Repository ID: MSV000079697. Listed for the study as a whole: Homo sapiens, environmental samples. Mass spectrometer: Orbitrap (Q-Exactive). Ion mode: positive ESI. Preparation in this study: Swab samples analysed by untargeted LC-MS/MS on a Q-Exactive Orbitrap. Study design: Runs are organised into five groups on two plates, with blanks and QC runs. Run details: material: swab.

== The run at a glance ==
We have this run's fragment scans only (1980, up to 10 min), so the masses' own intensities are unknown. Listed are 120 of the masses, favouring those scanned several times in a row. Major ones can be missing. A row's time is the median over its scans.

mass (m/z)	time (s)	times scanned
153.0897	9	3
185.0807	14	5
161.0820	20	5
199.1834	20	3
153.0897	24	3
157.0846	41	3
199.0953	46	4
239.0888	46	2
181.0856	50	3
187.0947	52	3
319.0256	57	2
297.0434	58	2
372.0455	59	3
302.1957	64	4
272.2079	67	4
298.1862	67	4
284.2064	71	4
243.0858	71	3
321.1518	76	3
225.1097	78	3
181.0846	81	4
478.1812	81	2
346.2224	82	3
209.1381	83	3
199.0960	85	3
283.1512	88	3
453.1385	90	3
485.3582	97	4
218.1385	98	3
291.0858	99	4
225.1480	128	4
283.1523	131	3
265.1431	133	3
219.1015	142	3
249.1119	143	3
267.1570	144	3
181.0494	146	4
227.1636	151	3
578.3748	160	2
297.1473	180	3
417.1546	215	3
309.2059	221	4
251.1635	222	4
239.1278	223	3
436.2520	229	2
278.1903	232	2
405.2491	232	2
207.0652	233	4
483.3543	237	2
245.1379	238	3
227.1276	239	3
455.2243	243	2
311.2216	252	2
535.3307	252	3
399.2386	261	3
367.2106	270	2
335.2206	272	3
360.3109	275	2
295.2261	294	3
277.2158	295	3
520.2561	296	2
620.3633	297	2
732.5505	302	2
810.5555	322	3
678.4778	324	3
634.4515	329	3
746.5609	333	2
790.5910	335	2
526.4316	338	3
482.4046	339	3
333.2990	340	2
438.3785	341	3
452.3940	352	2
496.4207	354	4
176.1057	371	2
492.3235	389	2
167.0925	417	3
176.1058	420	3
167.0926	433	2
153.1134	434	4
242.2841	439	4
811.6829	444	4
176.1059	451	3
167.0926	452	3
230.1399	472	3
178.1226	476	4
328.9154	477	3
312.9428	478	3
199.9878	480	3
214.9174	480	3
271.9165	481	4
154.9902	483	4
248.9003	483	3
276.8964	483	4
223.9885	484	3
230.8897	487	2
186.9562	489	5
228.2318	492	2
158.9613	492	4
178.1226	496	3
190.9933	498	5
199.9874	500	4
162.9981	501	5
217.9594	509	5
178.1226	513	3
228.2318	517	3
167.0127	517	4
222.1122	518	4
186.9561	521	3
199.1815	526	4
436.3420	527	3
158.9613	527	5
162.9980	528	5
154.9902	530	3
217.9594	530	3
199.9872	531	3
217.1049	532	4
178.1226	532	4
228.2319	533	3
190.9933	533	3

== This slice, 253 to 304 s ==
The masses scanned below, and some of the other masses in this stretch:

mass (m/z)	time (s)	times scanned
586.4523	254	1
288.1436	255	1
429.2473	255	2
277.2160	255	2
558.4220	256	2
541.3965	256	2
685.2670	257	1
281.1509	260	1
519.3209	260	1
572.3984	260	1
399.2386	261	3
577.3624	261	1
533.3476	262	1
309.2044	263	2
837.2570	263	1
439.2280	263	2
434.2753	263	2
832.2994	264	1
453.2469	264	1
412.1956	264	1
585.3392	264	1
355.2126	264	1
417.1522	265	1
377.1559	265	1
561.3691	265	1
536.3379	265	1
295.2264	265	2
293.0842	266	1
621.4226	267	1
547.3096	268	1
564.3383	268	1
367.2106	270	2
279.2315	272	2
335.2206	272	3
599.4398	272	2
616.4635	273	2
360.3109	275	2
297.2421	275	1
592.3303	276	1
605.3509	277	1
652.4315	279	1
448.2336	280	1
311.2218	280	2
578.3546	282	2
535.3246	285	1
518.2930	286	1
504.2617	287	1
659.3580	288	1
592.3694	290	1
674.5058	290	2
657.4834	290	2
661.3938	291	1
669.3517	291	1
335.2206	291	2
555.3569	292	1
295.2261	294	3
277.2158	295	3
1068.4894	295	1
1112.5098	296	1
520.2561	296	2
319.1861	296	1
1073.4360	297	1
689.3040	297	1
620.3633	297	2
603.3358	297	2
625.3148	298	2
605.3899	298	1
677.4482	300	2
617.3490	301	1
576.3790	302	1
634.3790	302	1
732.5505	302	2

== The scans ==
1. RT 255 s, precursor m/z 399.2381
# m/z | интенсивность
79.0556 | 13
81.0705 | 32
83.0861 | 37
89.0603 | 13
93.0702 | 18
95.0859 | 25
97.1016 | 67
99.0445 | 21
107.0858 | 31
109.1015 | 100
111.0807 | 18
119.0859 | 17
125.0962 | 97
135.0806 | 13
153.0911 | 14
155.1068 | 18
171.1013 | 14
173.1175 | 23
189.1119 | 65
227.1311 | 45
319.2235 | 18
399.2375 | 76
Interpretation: Ion C21H35O7+, likely [M+H]+ of C21H34O7; structure open. Estimated probability 0.71.
Peaks:
81.0705 = C6H9+
83.0861 = C6H11+
89.0603 = C4H9O2+
93.0702 = C7H9+
95.0859 = C7H11+
97.1016 = C7H13+
99.0445 = C5H7O2+
107.0858 = C8H11+
109.1015 = C8H13+
111.0807 = C7H11O+
119.0859 = C9H11+
125.0962 = C8H13O+
135.0806 = C9H11O+
153.0911 = C9H13O2+
155.1068 = C9H15O2+
171.1013 = C9H15O3+
173.1175 = C9H17O3+
189.1119 = C9H17O4+
399.2375 = C21H35O7+ precursor

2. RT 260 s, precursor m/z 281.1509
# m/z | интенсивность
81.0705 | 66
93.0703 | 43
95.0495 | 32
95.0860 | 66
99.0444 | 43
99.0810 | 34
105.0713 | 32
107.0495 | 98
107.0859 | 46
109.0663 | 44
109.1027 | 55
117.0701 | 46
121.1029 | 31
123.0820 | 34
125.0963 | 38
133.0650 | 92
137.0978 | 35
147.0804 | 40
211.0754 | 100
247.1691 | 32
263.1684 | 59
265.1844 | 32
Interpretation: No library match. No confident formula. Fragments with one fitting formula: 125.0963 C8H13O+, 117.0701 C9H9+, 107.0859 C8H11+, 107.0495 C7H7O+, 99.0810 C6H11O+, 99.0444 C5H7O2+, 95.0860 C7H11+, 95.0495 C6H7O+, 93.0703 C7H9+, 81.0705 C6H9+.

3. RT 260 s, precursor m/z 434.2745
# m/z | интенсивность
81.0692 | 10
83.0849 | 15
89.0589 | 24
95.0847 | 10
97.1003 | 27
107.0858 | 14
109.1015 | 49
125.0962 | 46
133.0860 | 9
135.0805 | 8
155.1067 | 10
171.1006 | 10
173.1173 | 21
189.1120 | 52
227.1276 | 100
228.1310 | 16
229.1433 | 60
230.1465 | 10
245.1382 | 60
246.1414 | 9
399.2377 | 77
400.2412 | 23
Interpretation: Ion C21H40NO8+, likely [M+NH4]+ of C21H36O8; structure open. Estimated probability 0.99.
Peaks:
81.0692 = C6H9+
83.0849 = C6H11+
89.0589 = C4H9O2+
95.0847 = C7H11+
97.1003 = C7H13+
107.0858 = C8H11+
109.1015 = C8H13+
125.0962 = C8H13O+
135.0805 = C9H11O+
155.1067 = C9H15O2+
173.1173 = C9H17O3+
189.1120 = C9H17O4+
227.1276 = C12H19O4+
229.1433 = C12H21O4+
245.1382 = C12H21O5+ (C9H19NO3 lost)
399.2377 = C21H35O7+ (H2O + NH3 lost)

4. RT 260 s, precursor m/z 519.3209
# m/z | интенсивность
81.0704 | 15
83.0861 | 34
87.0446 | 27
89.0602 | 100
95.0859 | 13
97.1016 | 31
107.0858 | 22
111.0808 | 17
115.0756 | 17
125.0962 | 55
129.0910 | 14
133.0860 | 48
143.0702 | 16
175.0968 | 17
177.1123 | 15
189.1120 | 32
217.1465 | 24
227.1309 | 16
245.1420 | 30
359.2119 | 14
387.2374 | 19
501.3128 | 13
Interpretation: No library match. No confident formula. Fragments with one fitting formula: 143.0702 C7H11O3+, 129.0910 C7H13O2+, 125.0962 C8H13O+, 115.0756 C6H11O2+, 111.0808 C7H11O+, 107.0858 C8H11+, 97.1016 C7H13+, 95.0859 C7H11+, 89.0602 C4H9O2+, 87.0446 C4H7O2+, 83.0861 C6H11+, 81.0704 C6H9+. Commonly read as 89.0602 (polyethylene glycol unit), though other structures fit.

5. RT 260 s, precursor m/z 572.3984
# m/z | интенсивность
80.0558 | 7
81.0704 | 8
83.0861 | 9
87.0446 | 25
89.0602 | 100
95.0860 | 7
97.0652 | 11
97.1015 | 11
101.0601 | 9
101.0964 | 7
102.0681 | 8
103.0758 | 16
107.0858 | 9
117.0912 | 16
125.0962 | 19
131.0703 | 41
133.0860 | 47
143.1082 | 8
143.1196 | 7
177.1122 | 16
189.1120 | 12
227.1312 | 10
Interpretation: Tentative composition C40H50N3+. This ion alone may not settle the call. Some main peaks are unassigned, so the spectrum may be mixed.

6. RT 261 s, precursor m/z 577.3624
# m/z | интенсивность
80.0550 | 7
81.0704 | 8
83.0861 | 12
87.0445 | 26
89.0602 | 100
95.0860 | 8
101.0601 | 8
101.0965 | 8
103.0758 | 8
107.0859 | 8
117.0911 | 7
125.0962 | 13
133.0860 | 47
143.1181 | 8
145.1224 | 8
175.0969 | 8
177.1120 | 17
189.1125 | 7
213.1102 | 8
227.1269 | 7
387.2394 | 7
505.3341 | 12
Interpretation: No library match. No confident formula. Fragments with one fitting formula: 145.1224 C8H17O2+, 143.1181 C7H15N2O+, 125.0962 C8H13O+, 117.0911 C6H13O2+, 107.0859 C8H11+, 103.0758 C5H11O2+, 101.0965 C6H13O+, 101.0601 C5H9O2+, 95.0860 C7H11+, 89.0602 C4H9O2+, 87.0445 C4H7O2+, 83.0861 C6H11+, 81.0704 C6H9+. Commonly read as 89.0602 (polyethylene glycol unit), though other structures fit.

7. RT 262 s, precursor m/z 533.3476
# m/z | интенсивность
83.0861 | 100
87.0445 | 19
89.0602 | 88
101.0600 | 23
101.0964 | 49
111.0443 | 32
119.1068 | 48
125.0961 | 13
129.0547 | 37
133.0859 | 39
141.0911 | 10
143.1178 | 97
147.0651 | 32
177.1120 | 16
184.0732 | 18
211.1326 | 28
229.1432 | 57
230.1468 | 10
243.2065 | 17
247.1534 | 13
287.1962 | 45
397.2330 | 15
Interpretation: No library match. No confident formula. Fragments with one fitting formula: 143.1178 C7H15N2O+, 141.0911 C8H13O2+, 129.0547 C6H9O3+, 125.0961 C8H13O+, 119.1068 C6H15O2+, 111.0443 C6H7O2+, 101.0964 C6H13O+, 101.0600 C5H9O2+, 89.0602 C4H9O2+, 87.0445 C4H7O2+, 83.0861 C6H11+. Commonly read as 89.0602 (polyethylene glycol unit), though other structures fit.

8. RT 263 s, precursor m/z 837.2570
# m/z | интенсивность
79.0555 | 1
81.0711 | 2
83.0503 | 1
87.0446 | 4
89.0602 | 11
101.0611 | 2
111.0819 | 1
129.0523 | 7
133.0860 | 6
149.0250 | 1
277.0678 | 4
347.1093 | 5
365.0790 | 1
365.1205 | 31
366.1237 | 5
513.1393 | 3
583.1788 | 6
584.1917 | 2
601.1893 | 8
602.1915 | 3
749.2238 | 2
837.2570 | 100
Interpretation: Ion C40H46NaO18+, likely [M+Na]+ of C40H46O18; structure open. A better scan would help confirm this. Estimated probability 0.90.
Peaks:
87.0446 = C4H7O2+
89.0602 = C4H9O2+
129.0523 = C4H10NaO3+
277.0678 = C12H14NaO6+
347.1093 = C16H20NaO7+
365.0790 = C22H14NaO4+
365.1205 = C16H22NaO8+
513.1393 = C26H25O11+
837.2570 = C40H46NaO18+ precursor
Structure candidates for C40H46O18 [M+Na]+, most likely first:
O=C(OCCOCCO)c1ccccc1C(=O)OCCOCCOC(=O)c1ccccc1C(=O)OCCOCCOC(=O)c1ccccc1C(=O)OCCOCCO (in silico), p=13%
COCC(O)COC(=O)c1ccccc1C(=O)OCCOCCOC(=O)c1ccccc1C(=O)OCCOCCOC(=O)c1ccccc1C(=O)OCC(O)COC (in silico), p=3%
other, p=84%

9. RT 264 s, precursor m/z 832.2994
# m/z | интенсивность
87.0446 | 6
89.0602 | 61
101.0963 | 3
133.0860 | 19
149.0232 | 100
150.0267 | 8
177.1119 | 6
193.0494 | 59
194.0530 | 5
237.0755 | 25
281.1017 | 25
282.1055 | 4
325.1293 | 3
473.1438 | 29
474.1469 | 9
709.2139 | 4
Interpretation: Elutes with scan 8, and together they fit one molecule, C40H46O18, as [M+Na]+ there and [M+NH4]+ here. That would make the ion C40H50NO18+.
Peaks:
87.0446 = C4H7O2+
89.0602 = C4H9O2+
149.0232 = C8H5O3+
177.1119 = C8H17O4+
193.0494 = C10H9O4+
237.0755 = C12H13O5+
281.1017 = C14H17O6+
473.1438 = C24H25O10+
Structure candidates for C40H46O18 [M+NH4]+, most likely first:
O=C(OCCOCCO)c1ccc(C(=O)OCCOCCOC(=O)c2ccc(C(=O)OCCOCCOC(=O)c3ccc(C(=O)OCCOCCO)cc3)cc2)cc1, p=10%
O=C(OCCOCCO)c1ccccc1C(=O)OCCOCCOC(=O)c1ccccc1C(=O)OCCOCCOC(=O)c1ccccc1C(=O)OCCOCCO (in silico), p=6%
O=C(OCCOCCOCCO)c1ccccc1C(=O)OCCOC(=O)c1ccccc1C(=O)OCCOC(=O)c1ccccc1C(=O)OCCOCCOCCO (in silico), p=3%
other, p=81%

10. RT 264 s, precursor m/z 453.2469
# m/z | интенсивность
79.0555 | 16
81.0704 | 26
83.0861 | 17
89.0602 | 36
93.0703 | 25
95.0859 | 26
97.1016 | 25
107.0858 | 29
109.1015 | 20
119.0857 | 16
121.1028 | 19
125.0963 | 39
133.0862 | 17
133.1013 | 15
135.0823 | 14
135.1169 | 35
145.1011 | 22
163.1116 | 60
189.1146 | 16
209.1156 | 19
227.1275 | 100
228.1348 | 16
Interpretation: The ion at 227.1275 would be the monomer if this is a proton-bound dimer. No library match. No confident formula. Fragments with one fitting formula: 163.1116 C11H15O+, 145.1011 C11H13+, 135.1169 C10H15+, 125.0963 C8H13O+, 119.0857 C9H11+, 109.1015 C8H13+, 107.0858 C8H11+, 97.1016 C7H13+, 95.0859 C7H11+, 93.0703 C7H9+, 89.0602 C4H9O2+, 83.0861 C6H11+, 81.0704 C6H9+. Commonly read as 89.0602 (polyethylene glycol unit), though other structures fit.

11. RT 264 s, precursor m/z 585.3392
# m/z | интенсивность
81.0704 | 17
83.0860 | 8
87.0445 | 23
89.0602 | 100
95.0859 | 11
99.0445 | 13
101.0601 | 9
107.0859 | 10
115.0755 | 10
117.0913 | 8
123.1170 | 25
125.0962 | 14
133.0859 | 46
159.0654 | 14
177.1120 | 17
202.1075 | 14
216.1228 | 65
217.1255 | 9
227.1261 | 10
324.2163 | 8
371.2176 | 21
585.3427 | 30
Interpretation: Tentative composition C34H49O8+. This spectrum alone may not be enough to confirm it. Estimated probability 0.59.
Peaks:
81.0704 = C6H9+
83.0860 = C6H11+
87.0445 = C4H7O2+
95.0859 = C7H11+
99.0445 = C5H7O2+
101.0601 = C5H9O2+
107.0859 = C8H11+
115.0755 = C6H11O2+
117.0913 = C6H13O2+
123.1170 = C9H15+
125.0962 = C8H13O+
159.0654 = C7H11O4+
585.3427 = C34H49O8+ precursor

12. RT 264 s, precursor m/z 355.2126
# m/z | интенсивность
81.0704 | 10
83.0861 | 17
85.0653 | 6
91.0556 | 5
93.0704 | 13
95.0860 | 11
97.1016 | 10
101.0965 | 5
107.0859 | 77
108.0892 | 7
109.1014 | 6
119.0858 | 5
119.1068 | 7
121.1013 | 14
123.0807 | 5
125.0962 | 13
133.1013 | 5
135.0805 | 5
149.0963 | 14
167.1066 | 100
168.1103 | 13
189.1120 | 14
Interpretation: Ion C19H31O6+, likely [M+H]+ of C19H30O6; structure open. Estimated probability 0.87.
Peaks:
81.0704 = C6H9+
83.0861 = C6H11+
85.0653 = C5H9O+
93.0704 = C7H9+
95.0860 = C7H11+
97.1016 = C7H13+
101.0965 = C6H13O+
107.0859 = C8H11+
109.1014 = C8H13+
119.0858 = C9H11+
119.1068 = C6H15O2+
121.1013 = C9H13+
123.0807 = C8H11O+
125.0962 = C8H13O+
135.0805 = C9H11O+
149.0963 = C10H13O+
167.1066 = C10H15O2+ (C9H16O4 lost)
189.1120 = C9H17O4+ (C10H14O2 lost)

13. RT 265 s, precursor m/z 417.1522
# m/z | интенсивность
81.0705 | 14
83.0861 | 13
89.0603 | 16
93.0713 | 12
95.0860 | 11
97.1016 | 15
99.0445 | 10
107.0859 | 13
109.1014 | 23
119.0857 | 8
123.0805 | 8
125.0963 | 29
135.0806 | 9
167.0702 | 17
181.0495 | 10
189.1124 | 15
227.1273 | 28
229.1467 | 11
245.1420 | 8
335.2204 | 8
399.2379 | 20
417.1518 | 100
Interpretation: Ion C20H26NaO8+, likely [M+Na]+ of C20H26O8; structure open. This ion alone may not settle the call. Estimated probability 0.90.
Peaks:
81.0705 = C6H9+
83.0861 = C6H11+
89.0603 = C4H9O2+
95.0860 = C7H11+
97.1016 = C7H13+
99.0445 = C5H7O2+
107.0859 = C8H11+
109.1014 = C8H13+
119.0857 = C9H11+
123.0805 = C8H11O+
125.0963 = C8H13O+
135.0806 = C9H11O+
167.0702 = C9H11O3+
181.0495 = C9H9O4+
189.1124 = C9H17O4+
227.1273 = C12H19O4+ (C8H7NaO4 lost)
417.1518 = C20H26NaO8+ precursor

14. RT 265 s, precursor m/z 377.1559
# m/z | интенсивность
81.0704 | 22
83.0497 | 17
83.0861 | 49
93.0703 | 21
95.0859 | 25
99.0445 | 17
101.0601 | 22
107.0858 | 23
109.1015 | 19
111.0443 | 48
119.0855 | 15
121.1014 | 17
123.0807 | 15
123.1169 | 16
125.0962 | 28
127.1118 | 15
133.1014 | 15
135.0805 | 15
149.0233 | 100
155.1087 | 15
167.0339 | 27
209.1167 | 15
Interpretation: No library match. Formula candidates: C15H25N2O9+ 0.27; C16H29N2O4S2+ 0.13. Fragments with one fitting formula: 135.0805 C9H11O+, 127.1118 C8H15O+, 125.0962 C8H13O+, 123.1169 C9H15+, 123.0807 C8H11O+, 121.1014 C9H13+, 119.0855 C9H11+, 111.0443 C6H7O2+, 109.1015 C8H13+, 107.0858 C8H11+, 101.0601 C5H9O2+, 99.0445 C5H7O2+, 95.0859 C7H11+, 93.0703 C7H9+, 83.0861 C6H11+, 83.0497 C5H7O+, 81.0704 C6H9+.

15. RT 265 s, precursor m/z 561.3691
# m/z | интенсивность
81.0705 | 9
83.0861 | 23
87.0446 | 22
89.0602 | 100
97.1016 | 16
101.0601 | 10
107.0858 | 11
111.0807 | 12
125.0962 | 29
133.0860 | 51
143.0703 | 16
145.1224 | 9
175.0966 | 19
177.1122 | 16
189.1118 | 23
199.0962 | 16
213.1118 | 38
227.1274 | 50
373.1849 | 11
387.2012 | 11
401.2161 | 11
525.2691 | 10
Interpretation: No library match. No confident formula. Fragments with one fitting formula: 145.1224 C8H17O2+, 143.0703 C7H11O3+, 125.0962 C8H13O+, 111.0807 C7H11O+, 107.0858 C8H11+, 101.0601 C5H9O2+, 97.1016 C7H13+, 89.0602 C4H9O2+, 87.0446 C4H7O2+, 83.0861 C6H11+, 81.0705 C6H9+. Commonly read as 89.0602 (polyethylene glycol unit), though other structures fit.

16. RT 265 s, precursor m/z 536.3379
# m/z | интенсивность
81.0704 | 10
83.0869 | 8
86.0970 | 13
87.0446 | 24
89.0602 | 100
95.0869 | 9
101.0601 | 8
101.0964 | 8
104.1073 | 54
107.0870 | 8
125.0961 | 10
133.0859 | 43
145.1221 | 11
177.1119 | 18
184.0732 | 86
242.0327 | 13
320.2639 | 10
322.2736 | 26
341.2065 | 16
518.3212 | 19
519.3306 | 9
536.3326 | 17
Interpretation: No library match. No confident formula. Fragments with one fitting formula: 145.1221 C8H17O2+, 125.0961 C8H13O+, 104.1073 C5H14NO+, 101.0964 C6H13O+, 101.0601 C5H9O2+, 89.0602 C4H9O2+, 87.0446 C4H7O2+, 86.0970 C5H12N+, 81.0704 C6H9+. Commonly read as 104.1073 (choline), 89.0602 (polyethylene glycol unit), though other structures fit.

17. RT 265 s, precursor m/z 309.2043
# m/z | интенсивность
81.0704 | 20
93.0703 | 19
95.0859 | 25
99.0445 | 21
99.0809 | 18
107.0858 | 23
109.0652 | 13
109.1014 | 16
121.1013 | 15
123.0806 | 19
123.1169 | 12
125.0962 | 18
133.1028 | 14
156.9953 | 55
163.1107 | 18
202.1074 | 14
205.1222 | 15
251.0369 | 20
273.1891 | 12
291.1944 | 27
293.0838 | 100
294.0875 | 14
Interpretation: Composition C18H29O4+; not identified further. Estimated probability 0.99.
Peaks:
81.0704 = C6H9+
93.0703 = C7H9+
95.0859 = C7H11+
99.0445 = C5H7O2+
99.0809 = C6H11O+
107.0858 = C8H11+
109.0652 = C7H9O+
109.1014 = C8H13+
121.1013 = C9H13+ (C9H16O4 lost)
123.0806 = C8H11O+ (C10H18O3 lost)
123.1169 = C9H15+ (C9H14O4 lost)
125.0962 = C8H13O+ (C10H16O3 lost)
205.1222 = C13H17O2+ (C5H12O2 lost)
291.1944 = C18H27O3+ (H2O lost)

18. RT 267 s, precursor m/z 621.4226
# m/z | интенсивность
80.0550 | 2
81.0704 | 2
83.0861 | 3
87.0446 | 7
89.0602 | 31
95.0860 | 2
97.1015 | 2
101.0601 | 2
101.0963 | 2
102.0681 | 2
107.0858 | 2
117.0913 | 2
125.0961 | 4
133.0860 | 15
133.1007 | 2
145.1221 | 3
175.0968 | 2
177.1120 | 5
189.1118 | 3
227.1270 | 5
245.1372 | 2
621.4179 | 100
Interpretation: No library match. Formula candidates: C32H61O11+ 0.09. Fragments with one fitting formula: 145.1221 C8H17O2+, 125.0961 C8H13O+, 117.0913 C6H13O2+, 107.0858 C8H11+, 101.0963 C6H13O+, 101.0601 C5H9O2+, 97.1015 C7H13+, 95.0860 C7H11+, 89.0602 C4H9O2+, 87.0446 C4H7O2+, 83.0861 C6H11+, 81.0704 C6H9+. Commonly read as 89.0602 (polyethylene glycol unit), though other structures fit.

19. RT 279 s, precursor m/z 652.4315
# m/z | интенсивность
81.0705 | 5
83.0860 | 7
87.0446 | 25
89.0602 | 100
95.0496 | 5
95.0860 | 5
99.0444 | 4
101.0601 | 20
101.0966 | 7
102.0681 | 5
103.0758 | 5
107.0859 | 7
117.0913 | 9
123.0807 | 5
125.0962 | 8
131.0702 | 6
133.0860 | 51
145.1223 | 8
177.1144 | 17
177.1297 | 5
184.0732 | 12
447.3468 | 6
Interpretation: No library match. No confident formula. Fragments with one fitting formula: 145.1223 C8H17O2+, 131.0702 C6H11O3+, 125.0962 C8H13O+, 123.0807 C8H11O+, 117.0913 C6H13O2+, 107.0859 C8H11+, 103.0758 C5H11O2+, 101.0966 C6H13O+, 101.0601 C5H9O2+, 95.0860 C7H11+, 95.0496 C6H7O+, 89.0602 C4H9O2+, 87.0446 C4H7O2+, 83.0860 C6H11+. Commonly read as 89.0602 (polyethylene glycol unit), though other structures fit.

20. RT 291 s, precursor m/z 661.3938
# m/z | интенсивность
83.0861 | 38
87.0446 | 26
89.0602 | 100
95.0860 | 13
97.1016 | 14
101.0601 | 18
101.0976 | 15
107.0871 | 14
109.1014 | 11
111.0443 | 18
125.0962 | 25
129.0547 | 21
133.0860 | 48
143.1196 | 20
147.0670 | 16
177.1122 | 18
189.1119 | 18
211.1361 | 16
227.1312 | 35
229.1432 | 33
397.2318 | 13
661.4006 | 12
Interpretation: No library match. No confident formula. Fragments with one fitting formula: 129.0547 C6H9O3+, 125.0962 C8H13O+, 111.0443 C6H7O2+, 109.1014 C8H13+, 101.0601 C5H9O2+, 97.1016 C7H13+, 95.0860 C7H11+, 89.0602 C4H9O2+, 87.0446 C4H7O2+, 83.0861 C6H11+. Commonly read as 89.0602 (polyethylene glycol unit), though other structures fit.

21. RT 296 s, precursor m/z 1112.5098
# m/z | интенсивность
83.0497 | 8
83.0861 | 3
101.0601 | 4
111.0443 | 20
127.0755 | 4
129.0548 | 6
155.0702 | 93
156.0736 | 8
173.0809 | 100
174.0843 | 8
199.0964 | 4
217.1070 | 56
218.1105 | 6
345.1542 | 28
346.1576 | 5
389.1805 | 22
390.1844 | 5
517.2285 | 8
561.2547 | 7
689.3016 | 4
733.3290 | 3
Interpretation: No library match. No confident formula. Fragments with one fitting formula: 155.0702 C8H11O3+, 129.0548 C6H9O3+, 111.0443 C6H7O2+, 83.0497 C5H7O+.

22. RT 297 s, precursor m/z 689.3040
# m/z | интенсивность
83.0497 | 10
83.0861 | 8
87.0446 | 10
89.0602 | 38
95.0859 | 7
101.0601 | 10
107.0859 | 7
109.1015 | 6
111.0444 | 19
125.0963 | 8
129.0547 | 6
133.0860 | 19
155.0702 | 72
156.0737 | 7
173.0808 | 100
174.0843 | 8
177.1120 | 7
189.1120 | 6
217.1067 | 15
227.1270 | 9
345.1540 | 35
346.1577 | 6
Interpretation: Tentative composition C32H49O16+. Estimated probability 0.68.
Peaks:
83.0497 = C5H7O+
83.0861 = C6H11+
87.0446 = C4H7O2+
89.0602 = C4H9O2+
95.0859 = C7H11+
101.0601 = C5H9O2+
107.0859 = C8H11+
109.1015 = C8H13+
111.0444 = C6H7O2+
125.0963 = C8H13O+
129.0547 = C6H9O3+
155.0702 = C8H11O3+
173.0808 = C8H13O4+
177.1120 = C8H17O4+
189.1120 = C9H17O4+
217.1067 = C10H17O5+
227.1270 = C12H19O4+
345.1540 = C16H25O8+

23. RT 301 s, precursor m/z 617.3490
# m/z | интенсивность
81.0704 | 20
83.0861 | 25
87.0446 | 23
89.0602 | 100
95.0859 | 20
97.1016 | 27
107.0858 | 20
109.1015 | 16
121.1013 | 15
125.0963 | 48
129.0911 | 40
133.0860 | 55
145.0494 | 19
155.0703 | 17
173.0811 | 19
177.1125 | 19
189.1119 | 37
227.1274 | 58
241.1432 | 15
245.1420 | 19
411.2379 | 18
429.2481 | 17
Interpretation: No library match. No confident formula. Fragments with one fitting formula: 173.0811 C8H13O4+, 155.0703 C8H11O3+, 129.0911 C7H13O2+, 125.0963 C8H13O+, 121.1013 C9H13+, 109.1015 C8H13+, 107.0858 C8H11+, 97.1016 C7H13+, 95.0859 C7H11+, 89.0602 C4H9O2+, 87.0446 C4H7O2+, 83.0861 C6H11+, 81.0704 C6H9+. Commonly read as 89.0602 (polyethylene glycol unit), though other structures fit.

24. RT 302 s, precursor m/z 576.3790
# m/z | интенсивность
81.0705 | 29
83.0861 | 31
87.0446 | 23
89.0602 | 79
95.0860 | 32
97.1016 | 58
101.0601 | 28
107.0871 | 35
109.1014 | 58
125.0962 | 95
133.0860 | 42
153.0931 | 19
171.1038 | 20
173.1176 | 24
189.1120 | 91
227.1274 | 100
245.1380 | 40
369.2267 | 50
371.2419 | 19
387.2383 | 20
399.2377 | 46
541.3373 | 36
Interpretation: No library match. No confident formula. Fragments with one fitting formula: 173.1176 C9H17O3+, 125.0962 C8H13O+, 109.1014 C8H13+, 101.0601 C5H9O2+, 97.1016 C7H13+, 95.0860 C7H11+, 89.0602 C4H9O2+, 87.0446 C4H7O2+, 83.0861 C6H11+, 81.0705 C6H9+. Commonly read as 89.0602 (polyethylene glycol unit), though other structures fit.

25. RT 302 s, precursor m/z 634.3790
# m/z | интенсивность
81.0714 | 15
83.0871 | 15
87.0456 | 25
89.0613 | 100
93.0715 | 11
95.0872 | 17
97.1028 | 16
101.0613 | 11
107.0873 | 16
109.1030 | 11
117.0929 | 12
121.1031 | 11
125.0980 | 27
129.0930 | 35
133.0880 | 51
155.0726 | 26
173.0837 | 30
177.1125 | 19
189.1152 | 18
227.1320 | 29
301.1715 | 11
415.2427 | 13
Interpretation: Tentative composition C31H56NO12+. A better scan would help confirm this. Some main peaks are unassigned, so the spectrum may be mixed.

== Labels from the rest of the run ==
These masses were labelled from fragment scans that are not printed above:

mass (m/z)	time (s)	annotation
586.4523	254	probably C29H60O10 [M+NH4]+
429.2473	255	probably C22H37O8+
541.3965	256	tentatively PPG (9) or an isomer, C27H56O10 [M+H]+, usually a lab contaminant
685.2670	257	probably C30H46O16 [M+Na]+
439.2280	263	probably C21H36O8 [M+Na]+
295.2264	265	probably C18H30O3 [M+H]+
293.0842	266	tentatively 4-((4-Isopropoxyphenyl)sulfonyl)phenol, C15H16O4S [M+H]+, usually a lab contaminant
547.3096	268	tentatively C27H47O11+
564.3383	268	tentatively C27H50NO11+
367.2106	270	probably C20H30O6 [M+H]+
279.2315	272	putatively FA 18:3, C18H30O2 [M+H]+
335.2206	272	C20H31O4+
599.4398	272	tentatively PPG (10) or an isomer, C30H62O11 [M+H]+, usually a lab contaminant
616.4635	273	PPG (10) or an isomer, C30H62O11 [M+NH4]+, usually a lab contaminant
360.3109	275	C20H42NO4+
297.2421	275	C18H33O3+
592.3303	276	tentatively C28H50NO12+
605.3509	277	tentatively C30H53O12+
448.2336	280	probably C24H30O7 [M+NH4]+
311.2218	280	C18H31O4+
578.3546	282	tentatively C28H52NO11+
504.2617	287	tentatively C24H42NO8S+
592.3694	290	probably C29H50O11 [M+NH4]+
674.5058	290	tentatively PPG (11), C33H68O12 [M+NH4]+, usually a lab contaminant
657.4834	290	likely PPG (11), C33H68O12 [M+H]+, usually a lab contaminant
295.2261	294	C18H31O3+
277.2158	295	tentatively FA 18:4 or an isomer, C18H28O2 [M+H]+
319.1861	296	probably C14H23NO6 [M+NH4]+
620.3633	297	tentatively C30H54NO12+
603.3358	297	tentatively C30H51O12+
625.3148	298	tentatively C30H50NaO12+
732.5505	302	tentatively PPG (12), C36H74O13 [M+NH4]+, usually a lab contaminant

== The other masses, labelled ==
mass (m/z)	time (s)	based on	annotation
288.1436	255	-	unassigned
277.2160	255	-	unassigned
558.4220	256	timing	probably [M+NH4]+ of the molecule that gives 541.3965 (tentatively PPG (9) or an isomer), usually a lab contaminant
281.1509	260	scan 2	unassigned
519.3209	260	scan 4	unassigned
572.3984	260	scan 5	tentatively C40H50N3+ (the spectrum may be mixed)
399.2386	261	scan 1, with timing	probably [M+H-H2O]+ of the molecule that gives 434.2753 (C21H36O8)
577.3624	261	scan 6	unassigned
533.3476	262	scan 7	unassigned
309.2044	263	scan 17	C18H29O4+
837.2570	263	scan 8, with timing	probably [M+Na]+ of the molecule that gives 832.2994 (C40H46O18)
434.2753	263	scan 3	probably C21H36O8 [M+NH4]+
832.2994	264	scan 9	probably C40H46O18 [M+NH4]+
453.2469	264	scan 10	unassigned
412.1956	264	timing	probably [M+NH4]+ of the molecule that gives 417.1522 (C20H26O8)
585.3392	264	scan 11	tentatively C34H49O8+
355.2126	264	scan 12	probably C19H30O6 [M+H]+
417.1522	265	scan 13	probably C20H26O8 [M+Na]+
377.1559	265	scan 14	unassigned
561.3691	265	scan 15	unassigned
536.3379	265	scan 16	unassigned
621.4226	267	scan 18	unassigned
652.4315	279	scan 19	unassigned
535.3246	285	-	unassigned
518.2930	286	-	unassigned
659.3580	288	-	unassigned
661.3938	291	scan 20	unassigned
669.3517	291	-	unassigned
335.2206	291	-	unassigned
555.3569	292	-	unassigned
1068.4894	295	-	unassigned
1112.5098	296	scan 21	unassigned
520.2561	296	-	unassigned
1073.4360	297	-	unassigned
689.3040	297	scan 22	tentatively C32H49O16+
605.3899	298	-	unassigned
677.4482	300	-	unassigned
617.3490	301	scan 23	unassigned
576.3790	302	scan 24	unassigned
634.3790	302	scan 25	tentatively C31H56NO12+ (the spectrum may be mixed)

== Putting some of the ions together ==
- At 256 s, 2 masses probably come from one molecule, tentatively PPG (9) or an isomer (C27H56O10), usually a lab contaminant: 541.3965 [M+H]+ and 558.4220 [M+NH4]+.
- At 263 s, 2 masses probably come from one molecule, C21H36O8: 434.2753 [M+NH4]+ and 399.2386 [M+H-H2O]+.
- At 264 s, 2 masses probably come from one molecule, C40H46O18: 832.2994 [M+NH4]+ and 837.2570 [M+Na]+.
- At 265 s, 2 masses probably come from one molecule, C20H26O8: 417.1522 [M+Na]+ and 412.1956 [M+NH4]+.